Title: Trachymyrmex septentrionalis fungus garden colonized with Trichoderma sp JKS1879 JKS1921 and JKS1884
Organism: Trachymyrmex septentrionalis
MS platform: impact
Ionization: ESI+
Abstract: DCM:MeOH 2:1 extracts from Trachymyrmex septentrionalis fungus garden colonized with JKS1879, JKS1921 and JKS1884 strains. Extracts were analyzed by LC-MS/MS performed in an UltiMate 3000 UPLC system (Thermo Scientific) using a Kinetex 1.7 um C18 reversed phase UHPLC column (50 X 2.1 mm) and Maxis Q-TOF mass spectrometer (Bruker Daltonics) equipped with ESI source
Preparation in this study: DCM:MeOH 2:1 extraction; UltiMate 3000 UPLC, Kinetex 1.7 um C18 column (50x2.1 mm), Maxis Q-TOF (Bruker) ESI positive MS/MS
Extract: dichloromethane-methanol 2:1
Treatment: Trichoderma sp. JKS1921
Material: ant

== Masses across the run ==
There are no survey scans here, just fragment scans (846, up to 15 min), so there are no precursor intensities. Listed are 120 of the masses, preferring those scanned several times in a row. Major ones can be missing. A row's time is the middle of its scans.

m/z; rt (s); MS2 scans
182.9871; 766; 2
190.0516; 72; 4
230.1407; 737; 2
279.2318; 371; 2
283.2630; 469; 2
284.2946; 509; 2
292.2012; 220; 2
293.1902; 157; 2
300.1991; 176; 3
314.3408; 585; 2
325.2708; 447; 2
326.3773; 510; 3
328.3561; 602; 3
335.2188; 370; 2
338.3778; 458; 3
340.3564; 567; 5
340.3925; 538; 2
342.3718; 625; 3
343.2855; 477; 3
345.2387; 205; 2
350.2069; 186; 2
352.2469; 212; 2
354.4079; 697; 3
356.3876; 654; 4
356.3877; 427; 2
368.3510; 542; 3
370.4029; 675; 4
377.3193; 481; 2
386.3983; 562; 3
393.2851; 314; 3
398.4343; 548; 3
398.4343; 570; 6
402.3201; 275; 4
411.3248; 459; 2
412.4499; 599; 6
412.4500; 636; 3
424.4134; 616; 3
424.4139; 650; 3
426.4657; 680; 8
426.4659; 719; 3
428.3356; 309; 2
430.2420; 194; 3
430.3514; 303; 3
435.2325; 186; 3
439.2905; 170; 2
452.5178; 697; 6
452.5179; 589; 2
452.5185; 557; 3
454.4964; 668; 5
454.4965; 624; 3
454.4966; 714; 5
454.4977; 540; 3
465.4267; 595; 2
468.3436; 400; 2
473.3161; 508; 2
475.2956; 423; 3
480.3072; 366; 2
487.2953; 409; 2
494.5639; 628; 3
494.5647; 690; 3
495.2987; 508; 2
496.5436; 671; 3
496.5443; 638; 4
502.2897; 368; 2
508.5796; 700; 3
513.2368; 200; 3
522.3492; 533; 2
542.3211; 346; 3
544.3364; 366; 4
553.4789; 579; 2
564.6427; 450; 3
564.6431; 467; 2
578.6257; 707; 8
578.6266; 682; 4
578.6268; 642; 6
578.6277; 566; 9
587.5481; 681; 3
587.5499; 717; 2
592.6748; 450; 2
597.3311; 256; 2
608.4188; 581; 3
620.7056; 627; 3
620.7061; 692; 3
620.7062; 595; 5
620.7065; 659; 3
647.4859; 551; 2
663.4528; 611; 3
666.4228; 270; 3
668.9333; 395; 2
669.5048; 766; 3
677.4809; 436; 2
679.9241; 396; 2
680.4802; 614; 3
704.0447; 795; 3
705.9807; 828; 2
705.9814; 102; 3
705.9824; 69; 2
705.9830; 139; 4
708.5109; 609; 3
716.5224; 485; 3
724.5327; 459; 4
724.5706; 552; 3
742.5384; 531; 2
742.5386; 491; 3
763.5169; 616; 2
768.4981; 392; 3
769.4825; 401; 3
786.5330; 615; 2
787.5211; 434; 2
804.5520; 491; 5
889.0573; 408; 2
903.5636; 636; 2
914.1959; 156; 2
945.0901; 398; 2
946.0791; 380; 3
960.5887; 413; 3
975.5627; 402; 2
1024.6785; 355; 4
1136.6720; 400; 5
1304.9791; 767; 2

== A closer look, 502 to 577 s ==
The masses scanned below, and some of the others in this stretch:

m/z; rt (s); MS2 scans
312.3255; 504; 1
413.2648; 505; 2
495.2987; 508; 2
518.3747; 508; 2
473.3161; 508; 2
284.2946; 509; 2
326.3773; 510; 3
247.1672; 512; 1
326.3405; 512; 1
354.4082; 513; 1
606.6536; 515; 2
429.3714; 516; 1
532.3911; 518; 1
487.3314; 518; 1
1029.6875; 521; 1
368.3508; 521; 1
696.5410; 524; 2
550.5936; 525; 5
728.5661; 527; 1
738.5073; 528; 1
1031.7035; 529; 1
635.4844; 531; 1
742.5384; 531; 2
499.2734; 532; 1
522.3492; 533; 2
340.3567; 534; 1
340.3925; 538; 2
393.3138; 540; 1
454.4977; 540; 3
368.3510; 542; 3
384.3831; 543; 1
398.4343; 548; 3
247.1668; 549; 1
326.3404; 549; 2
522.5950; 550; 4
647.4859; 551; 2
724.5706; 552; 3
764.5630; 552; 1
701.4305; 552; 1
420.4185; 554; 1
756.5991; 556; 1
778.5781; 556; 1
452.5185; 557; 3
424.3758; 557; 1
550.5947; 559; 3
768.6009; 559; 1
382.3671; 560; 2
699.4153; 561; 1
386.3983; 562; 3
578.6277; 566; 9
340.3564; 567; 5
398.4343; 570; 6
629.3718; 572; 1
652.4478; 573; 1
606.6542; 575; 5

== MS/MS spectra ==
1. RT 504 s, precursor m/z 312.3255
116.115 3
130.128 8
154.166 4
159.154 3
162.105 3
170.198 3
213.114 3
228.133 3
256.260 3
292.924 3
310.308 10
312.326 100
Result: Ion formula probably C20H42NO+. This scan alone may not settle the call.

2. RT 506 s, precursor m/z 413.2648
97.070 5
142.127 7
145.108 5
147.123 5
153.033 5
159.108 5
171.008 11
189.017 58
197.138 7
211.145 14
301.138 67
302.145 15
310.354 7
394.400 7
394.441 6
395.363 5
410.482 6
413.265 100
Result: Composition C24H38NaO4+; not identified further.

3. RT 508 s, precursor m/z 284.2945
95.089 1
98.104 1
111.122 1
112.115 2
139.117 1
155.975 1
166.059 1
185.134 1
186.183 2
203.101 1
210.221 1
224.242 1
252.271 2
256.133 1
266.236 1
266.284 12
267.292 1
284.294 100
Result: Likely formula C18H37NO ([M+H]+, ion C18H38NO+). Estimated probability 0.89.
Peaks:
252.271 C17H34N+
266.284 C18H36N+
284.294 precursor

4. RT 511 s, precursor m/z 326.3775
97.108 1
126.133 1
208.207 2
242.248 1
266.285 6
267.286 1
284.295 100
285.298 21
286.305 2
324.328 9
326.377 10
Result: Composition C22H48N+; not identified further. This scan alone may not settle the call. Some main peaks are unassigned, so the spectrum may be mixed.

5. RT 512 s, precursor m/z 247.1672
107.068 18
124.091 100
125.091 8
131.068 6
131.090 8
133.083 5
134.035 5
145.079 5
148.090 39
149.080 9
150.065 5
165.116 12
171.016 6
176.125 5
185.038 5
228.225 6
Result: Ion formula probably C12H19N6+. This scan alone may not settle the call. Some main peaks are unassigned, so the spectrum may be mixed.

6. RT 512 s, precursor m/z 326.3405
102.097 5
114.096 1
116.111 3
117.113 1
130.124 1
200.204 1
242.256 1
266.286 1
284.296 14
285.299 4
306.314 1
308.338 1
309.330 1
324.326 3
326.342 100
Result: Likely formula C21H43NO ([M+H]+, ion C21H44NO+).

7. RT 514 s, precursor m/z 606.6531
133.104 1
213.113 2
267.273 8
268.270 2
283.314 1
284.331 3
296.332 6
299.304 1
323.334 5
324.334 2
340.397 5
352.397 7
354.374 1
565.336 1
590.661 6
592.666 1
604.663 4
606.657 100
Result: Ion formula probably C41H84NO+. This scan alone may not settle the call.

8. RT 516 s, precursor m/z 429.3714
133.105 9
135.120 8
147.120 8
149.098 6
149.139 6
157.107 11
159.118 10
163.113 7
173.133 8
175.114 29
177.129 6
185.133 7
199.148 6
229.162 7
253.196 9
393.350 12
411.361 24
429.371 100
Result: Small ions: 173.133 C13H17+, 159.118 C12H15+, 149.098 C10H13O+. No confident formula. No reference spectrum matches.

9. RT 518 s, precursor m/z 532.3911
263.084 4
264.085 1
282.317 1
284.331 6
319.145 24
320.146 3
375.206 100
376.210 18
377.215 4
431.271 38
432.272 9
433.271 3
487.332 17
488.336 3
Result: Ion formula probably C32H55NO3P+. This scan alone may not settle the call.

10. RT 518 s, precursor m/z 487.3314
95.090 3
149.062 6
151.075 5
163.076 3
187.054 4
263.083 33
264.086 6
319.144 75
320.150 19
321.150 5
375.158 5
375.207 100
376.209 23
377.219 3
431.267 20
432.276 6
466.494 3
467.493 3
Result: Ion formula probably C30H48O3P+. This scan alone may not settle the call.

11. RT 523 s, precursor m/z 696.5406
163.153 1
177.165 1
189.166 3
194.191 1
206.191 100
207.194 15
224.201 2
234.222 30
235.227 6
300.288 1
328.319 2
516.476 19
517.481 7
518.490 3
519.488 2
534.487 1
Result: A weak lead: HexCer 34:3;O2, C40H73NO8, [M+H]+. Estimated probability 0.60.
Peaks:
206.191 C14H24N+
234.222 C16H28N+

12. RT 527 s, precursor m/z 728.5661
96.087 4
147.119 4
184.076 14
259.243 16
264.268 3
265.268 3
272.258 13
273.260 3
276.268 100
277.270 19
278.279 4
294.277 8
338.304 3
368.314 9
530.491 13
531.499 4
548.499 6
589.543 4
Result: Composition C41H78NO9+; not identified further. This scan alone may not settle the call.

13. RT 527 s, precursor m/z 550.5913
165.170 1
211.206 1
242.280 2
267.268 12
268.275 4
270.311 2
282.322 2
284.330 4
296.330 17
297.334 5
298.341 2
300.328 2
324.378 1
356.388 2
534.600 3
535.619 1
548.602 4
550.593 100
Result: Ion formula probably C37H76NO+. This scan alone may not settle the call.

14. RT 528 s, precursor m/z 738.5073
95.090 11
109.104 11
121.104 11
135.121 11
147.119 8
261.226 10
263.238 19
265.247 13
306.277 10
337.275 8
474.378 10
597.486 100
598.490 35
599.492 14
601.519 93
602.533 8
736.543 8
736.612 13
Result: Composition C41H73NO8P+; not identified further.

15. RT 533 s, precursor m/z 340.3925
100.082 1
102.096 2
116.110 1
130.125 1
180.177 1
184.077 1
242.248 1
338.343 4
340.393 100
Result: Ion formula probably C23H50N+. This scan alone may not settle the call.

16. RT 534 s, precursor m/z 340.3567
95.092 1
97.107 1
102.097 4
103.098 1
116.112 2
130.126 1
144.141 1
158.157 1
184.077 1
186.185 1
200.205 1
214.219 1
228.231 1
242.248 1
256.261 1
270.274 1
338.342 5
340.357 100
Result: Ion formula probably C22H46NO+. This scan alone may not settle the call.

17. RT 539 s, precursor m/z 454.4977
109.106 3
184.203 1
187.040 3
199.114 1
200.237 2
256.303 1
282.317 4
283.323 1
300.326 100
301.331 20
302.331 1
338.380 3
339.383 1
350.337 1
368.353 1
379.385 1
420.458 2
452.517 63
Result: Ion formula probably C30H64NO+. Estimated probability 0.81.
Peaks:
282.317 C19H40N+
300.326 C19H42NO+

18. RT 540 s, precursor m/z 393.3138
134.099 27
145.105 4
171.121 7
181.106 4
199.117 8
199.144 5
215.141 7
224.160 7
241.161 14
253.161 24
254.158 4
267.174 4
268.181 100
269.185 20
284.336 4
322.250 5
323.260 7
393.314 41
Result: Ion formula probably C28H41O+. This scan alone may not settle the call.

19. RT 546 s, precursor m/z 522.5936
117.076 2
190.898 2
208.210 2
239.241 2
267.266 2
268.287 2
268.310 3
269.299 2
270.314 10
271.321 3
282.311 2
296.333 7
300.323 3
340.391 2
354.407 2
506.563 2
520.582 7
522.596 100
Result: Composition C36H76N+; not identified further. This scan alone may not settle the call.

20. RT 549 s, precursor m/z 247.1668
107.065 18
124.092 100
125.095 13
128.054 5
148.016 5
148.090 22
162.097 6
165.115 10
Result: Ion formula probably C12H19N6+. This scan alone may not settle the call. Some main peaks are unassigned, so the spectrum may be mixed.

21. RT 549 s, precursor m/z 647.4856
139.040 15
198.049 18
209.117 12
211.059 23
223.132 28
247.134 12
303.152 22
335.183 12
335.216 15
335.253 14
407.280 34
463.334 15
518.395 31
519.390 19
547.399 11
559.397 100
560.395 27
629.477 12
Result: Ion formula probably C37H68NaO7+.
Peaks:
139.040 C7H7O3+
211.059 C8H12NaO5+
223.132 C11H20NaO3+
547.399 C31H56NaO6+
559.397 C32H56NaO6+
629.477 C37H66NaO6+

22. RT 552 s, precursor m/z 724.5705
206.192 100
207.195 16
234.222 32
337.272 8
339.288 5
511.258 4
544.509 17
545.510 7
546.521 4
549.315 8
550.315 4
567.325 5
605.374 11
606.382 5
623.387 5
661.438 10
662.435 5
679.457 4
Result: A weak lead: HexCer 36:3;O2, C42H77NO8, [M+H]+. Estimated probability 0.65.
Peaks:
206.192 C14H24N+
234.222 C16H28N+

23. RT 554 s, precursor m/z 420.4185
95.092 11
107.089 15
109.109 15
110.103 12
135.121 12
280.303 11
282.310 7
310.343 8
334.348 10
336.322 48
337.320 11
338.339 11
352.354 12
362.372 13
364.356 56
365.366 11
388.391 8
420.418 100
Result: Mass differences fit C4H8 to 364.356. No confident formula. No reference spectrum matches.

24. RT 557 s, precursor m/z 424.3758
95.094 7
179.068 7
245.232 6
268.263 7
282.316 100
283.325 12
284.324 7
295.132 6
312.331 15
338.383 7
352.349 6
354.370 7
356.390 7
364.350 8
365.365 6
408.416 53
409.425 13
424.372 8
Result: Ion formula probably C26H50NO3+. This scan alone may not settle the call. Estimated probability 0.81.
Chance of each structure for C26H49NO3 [M+H]+:
0.07 [6-[[(Z)-octadec-9-enyl]amino]-6-oxohexyl] acetate, CCCCCCCCC=CCCCCCCCCNC(=O)CCCCCOC(C)=O
0.06 Semiplenamide D, CCCCCCCCCCCCCCCCCC=C(C)C(=O)NC(C)COC(C)=O
0.03 [2-methyl-5-(octadec-9-enylamino)-5-oxopentyl] acetate, CCCCCCCCC=CCCCCCCCCNC(=O)CCC(C)COC(C)=O
0.03 2-(docos-13-enoylamino)ethyl acetate, CCCCCCCCC=CCCCCCCCCCCCC(=O)NCCOC(C)=O
0.81 other
Peaks:
268.263 C17H34NO+
282.316 C19H40N+

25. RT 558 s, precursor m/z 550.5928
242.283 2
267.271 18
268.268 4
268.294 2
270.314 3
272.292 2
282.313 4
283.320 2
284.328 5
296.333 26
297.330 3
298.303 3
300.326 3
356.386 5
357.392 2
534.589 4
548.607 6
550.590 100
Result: Ranked ion formulas (unconfirmed): C37H76NO+ 0.24. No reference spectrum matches.

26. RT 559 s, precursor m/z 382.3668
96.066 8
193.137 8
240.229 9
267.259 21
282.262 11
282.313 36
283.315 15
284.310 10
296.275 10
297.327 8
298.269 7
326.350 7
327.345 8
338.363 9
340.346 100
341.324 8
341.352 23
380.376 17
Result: Composition C24H48NO2+; not identified further. This scan alone may not settle the call. Some main peaks are unassigned, so the spectrum may be mixed.

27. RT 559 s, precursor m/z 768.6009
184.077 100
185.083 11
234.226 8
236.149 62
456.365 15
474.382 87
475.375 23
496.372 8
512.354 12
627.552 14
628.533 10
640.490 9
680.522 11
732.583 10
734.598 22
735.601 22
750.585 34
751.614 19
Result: Mass differences fit 2 H2O to 732.583. No confident formula. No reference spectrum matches.

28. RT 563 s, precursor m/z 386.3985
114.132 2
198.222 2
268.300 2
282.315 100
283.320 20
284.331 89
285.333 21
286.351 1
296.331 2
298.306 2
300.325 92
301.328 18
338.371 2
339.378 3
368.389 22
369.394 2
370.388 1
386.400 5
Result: Likely formula C24H51NO2 ([M+H]+, ion C24H52NO2+). Estimated probability 0.72.
Peaks:
282.315 C19H40N+
284.331 C19H42N+
368.389 C24H50NO+
386.400 precursor

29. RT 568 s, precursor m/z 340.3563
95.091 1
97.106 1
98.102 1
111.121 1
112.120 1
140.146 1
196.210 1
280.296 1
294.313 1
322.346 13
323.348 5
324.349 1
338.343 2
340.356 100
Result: Ion formula probably C22H46NO+. This scan alone may not settle the call.

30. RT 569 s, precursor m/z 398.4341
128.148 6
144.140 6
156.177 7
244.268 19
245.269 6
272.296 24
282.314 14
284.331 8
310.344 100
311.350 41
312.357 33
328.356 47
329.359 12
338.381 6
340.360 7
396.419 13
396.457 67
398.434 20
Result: Ion formula probably C26H56NO+. This scan alone may not settle the call.

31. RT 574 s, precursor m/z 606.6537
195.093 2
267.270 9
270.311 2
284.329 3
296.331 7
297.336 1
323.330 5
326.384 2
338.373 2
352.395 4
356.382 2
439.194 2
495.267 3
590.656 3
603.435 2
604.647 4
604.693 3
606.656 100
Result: Ranked ion formulas (unconfirmed): C41H84NO+ 0.66. The first would be C41H83NO as [M+H]+. If C41H84NO+: fragments: 352.395 C24H50N+, 323.330 C22H43O+, 296.331 C20H42N+, 267.270 C18H35O+. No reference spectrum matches.

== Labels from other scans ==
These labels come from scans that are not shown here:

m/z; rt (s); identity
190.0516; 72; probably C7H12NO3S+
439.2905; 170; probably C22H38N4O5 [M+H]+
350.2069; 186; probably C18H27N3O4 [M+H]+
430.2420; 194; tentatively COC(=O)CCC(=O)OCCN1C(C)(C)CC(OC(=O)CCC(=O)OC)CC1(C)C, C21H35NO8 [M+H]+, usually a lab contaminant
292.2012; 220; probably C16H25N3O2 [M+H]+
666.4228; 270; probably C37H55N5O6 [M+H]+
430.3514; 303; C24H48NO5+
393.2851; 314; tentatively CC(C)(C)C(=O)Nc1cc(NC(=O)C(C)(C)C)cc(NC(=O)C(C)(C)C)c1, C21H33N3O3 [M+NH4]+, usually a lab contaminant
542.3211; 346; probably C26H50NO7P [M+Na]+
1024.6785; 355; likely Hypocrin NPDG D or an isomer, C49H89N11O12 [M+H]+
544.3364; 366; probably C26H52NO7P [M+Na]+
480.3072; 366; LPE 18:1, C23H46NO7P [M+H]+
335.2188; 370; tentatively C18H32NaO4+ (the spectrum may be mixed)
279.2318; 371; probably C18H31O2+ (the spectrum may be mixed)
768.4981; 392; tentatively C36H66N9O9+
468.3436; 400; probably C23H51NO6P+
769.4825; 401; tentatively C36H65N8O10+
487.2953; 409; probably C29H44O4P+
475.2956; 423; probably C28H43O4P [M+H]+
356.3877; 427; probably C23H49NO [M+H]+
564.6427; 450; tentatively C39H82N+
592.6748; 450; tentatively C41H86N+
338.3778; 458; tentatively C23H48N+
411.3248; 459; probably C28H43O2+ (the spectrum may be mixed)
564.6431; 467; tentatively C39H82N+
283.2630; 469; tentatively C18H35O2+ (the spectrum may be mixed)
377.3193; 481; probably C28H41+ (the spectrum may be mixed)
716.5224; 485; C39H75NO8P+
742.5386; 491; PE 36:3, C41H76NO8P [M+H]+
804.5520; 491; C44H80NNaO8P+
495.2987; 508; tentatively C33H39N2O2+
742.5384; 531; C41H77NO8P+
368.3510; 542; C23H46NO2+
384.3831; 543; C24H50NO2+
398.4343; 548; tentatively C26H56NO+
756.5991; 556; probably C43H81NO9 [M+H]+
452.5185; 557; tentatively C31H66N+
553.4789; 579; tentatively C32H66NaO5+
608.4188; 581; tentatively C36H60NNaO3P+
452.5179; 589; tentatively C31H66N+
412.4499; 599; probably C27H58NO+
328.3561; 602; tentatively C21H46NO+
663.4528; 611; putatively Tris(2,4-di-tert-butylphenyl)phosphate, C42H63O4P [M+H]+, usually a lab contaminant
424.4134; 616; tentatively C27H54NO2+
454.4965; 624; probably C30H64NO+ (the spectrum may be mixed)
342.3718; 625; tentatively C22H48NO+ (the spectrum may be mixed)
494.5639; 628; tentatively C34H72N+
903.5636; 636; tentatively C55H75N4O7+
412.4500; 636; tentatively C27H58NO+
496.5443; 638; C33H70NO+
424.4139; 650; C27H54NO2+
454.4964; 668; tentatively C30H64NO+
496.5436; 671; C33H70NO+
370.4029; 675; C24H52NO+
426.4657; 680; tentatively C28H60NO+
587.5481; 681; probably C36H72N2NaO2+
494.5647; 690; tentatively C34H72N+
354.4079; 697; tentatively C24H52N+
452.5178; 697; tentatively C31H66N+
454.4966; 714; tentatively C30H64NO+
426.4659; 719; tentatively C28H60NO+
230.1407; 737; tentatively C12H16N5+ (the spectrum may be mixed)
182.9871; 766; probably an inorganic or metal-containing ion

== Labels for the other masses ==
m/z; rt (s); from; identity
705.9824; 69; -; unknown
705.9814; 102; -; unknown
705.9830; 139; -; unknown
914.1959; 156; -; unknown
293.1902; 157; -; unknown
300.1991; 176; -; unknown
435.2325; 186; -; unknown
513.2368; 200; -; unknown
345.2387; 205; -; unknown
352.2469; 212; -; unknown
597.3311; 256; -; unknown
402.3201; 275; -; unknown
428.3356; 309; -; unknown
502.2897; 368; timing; probably [M+Na]+ of the molecule that gives 480.3072 (LPE 18:1)
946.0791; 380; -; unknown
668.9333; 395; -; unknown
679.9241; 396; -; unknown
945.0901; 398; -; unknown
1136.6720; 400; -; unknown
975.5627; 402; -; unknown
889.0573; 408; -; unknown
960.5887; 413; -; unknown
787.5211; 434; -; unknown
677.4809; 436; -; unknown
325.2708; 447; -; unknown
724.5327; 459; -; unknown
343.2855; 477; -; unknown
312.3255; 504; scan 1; tentatively C20H42NO+
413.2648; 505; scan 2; probably C24H38NaO4+
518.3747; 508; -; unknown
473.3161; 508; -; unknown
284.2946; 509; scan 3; probably C18H37NO [M+H]+
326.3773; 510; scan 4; probably C22H48N+ (the spectrum may be mixed)
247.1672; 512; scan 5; tentatively C12H19N6+ (the spectrum may be mixed)
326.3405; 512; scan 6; probably C21H43NO [M+H]+
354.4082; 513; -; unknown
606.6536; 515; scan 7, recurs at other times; tentatively C41H84NO+ (perhaps background, or a peak's tail)
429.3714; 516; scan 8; unknown
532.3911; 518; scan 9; tentatively C32H55NO3P+
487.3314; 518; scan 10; tentatively C30H48O3P+
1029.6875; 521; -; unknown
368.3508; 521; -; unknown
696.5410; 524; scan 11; tentatively HexCer 34:3;O2, C40H73NO8 [M+H]+
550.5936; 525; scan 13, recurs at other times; tentatively C37H76NO+ (perhaps background, or a peak's tail)
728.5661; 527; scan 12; probably C41H78NO9+
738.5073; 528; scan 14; probably C41H73NO8P+
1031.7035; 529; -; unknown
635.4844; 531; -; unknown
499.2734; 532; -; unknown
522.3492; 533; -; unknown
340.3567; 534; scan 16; tentatively C22H46NO+
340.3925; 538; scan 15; tentatively C23H50N+
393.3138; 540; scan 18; tentatively C28H41O+
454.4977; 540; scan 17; tentatively C30H64NO+
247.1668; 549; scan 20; tentatively C12H19N6+ (the spectrum may be mixed)
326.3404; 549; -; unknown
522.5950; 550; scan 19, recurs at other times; probably C36H76N+ (perhaps background, or a peak's tail)
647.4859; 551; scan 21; tentatively C37H68NaO7+
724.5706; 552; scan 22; tentatively HexCer 36:3;O2, C42H77NO8 [M+H]+
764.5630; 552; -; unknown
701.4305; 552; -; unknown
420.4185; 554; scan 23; unknown
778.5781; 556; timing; probably [M+Na]+ of the molecule that gives 756.5991 (C43H81NO9)
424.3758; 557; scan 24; tentatively C26H50NO3+
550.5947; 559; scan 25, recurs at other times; unknown (perhaps background, or a peak's tail)
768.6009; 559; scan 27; unknown
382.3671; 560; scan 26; probably C24H48NO2+ (the spectrum may be mixed)
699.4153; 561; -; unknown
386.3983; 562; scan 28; probably C24H51NO2 [M+H]+
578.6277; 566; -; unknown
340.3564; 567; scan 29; tentatively C22H46NO+
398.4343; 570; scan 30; tentatively C26H56NO+
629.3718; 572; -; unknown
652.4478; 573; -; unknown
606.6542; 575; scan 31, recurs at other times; unknown (perhaps background, or a peak's tail)
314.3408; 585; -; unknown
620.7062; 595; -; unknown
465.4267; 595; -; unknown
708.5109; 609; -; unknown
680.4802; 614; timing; probably [M+NH4]+ of the molecule that gives 663.4528 (putatively Tris(2,4-di-tert-butylphenyl)phosphate), usually a lab contaminant
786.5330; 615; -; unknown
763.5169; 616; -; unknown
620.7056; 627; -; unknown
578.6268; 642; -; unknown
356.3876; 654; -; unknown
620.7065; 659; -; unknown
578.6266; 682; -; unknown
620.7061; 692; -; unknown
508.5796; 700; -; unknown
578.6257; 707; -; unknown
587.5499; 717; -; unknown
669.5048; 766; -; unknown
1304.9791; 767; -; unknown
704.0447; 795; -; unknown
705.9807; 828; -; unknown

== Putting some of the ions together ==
- At 366 s, 2 masses probably come from one molecule, LPE 18:1 (C23H46NO7P): 480.3072 [M+H]+ and 502.2897 [M+Na]+.
- At 556 s, 2 masses probably come from one molecule, C43H81NO9: 756.5991 [M+H]+ and 778.5781 [M+Na]+.
- At 611 s, 2 masses probably come from one molecule, putatively Tris(2,4-di-tert-butylphenyl)phosphate (C42H63O4P), usually a lab contaminant: 663.4528 [M+H]+ and 680.4802 [M+NH4]+.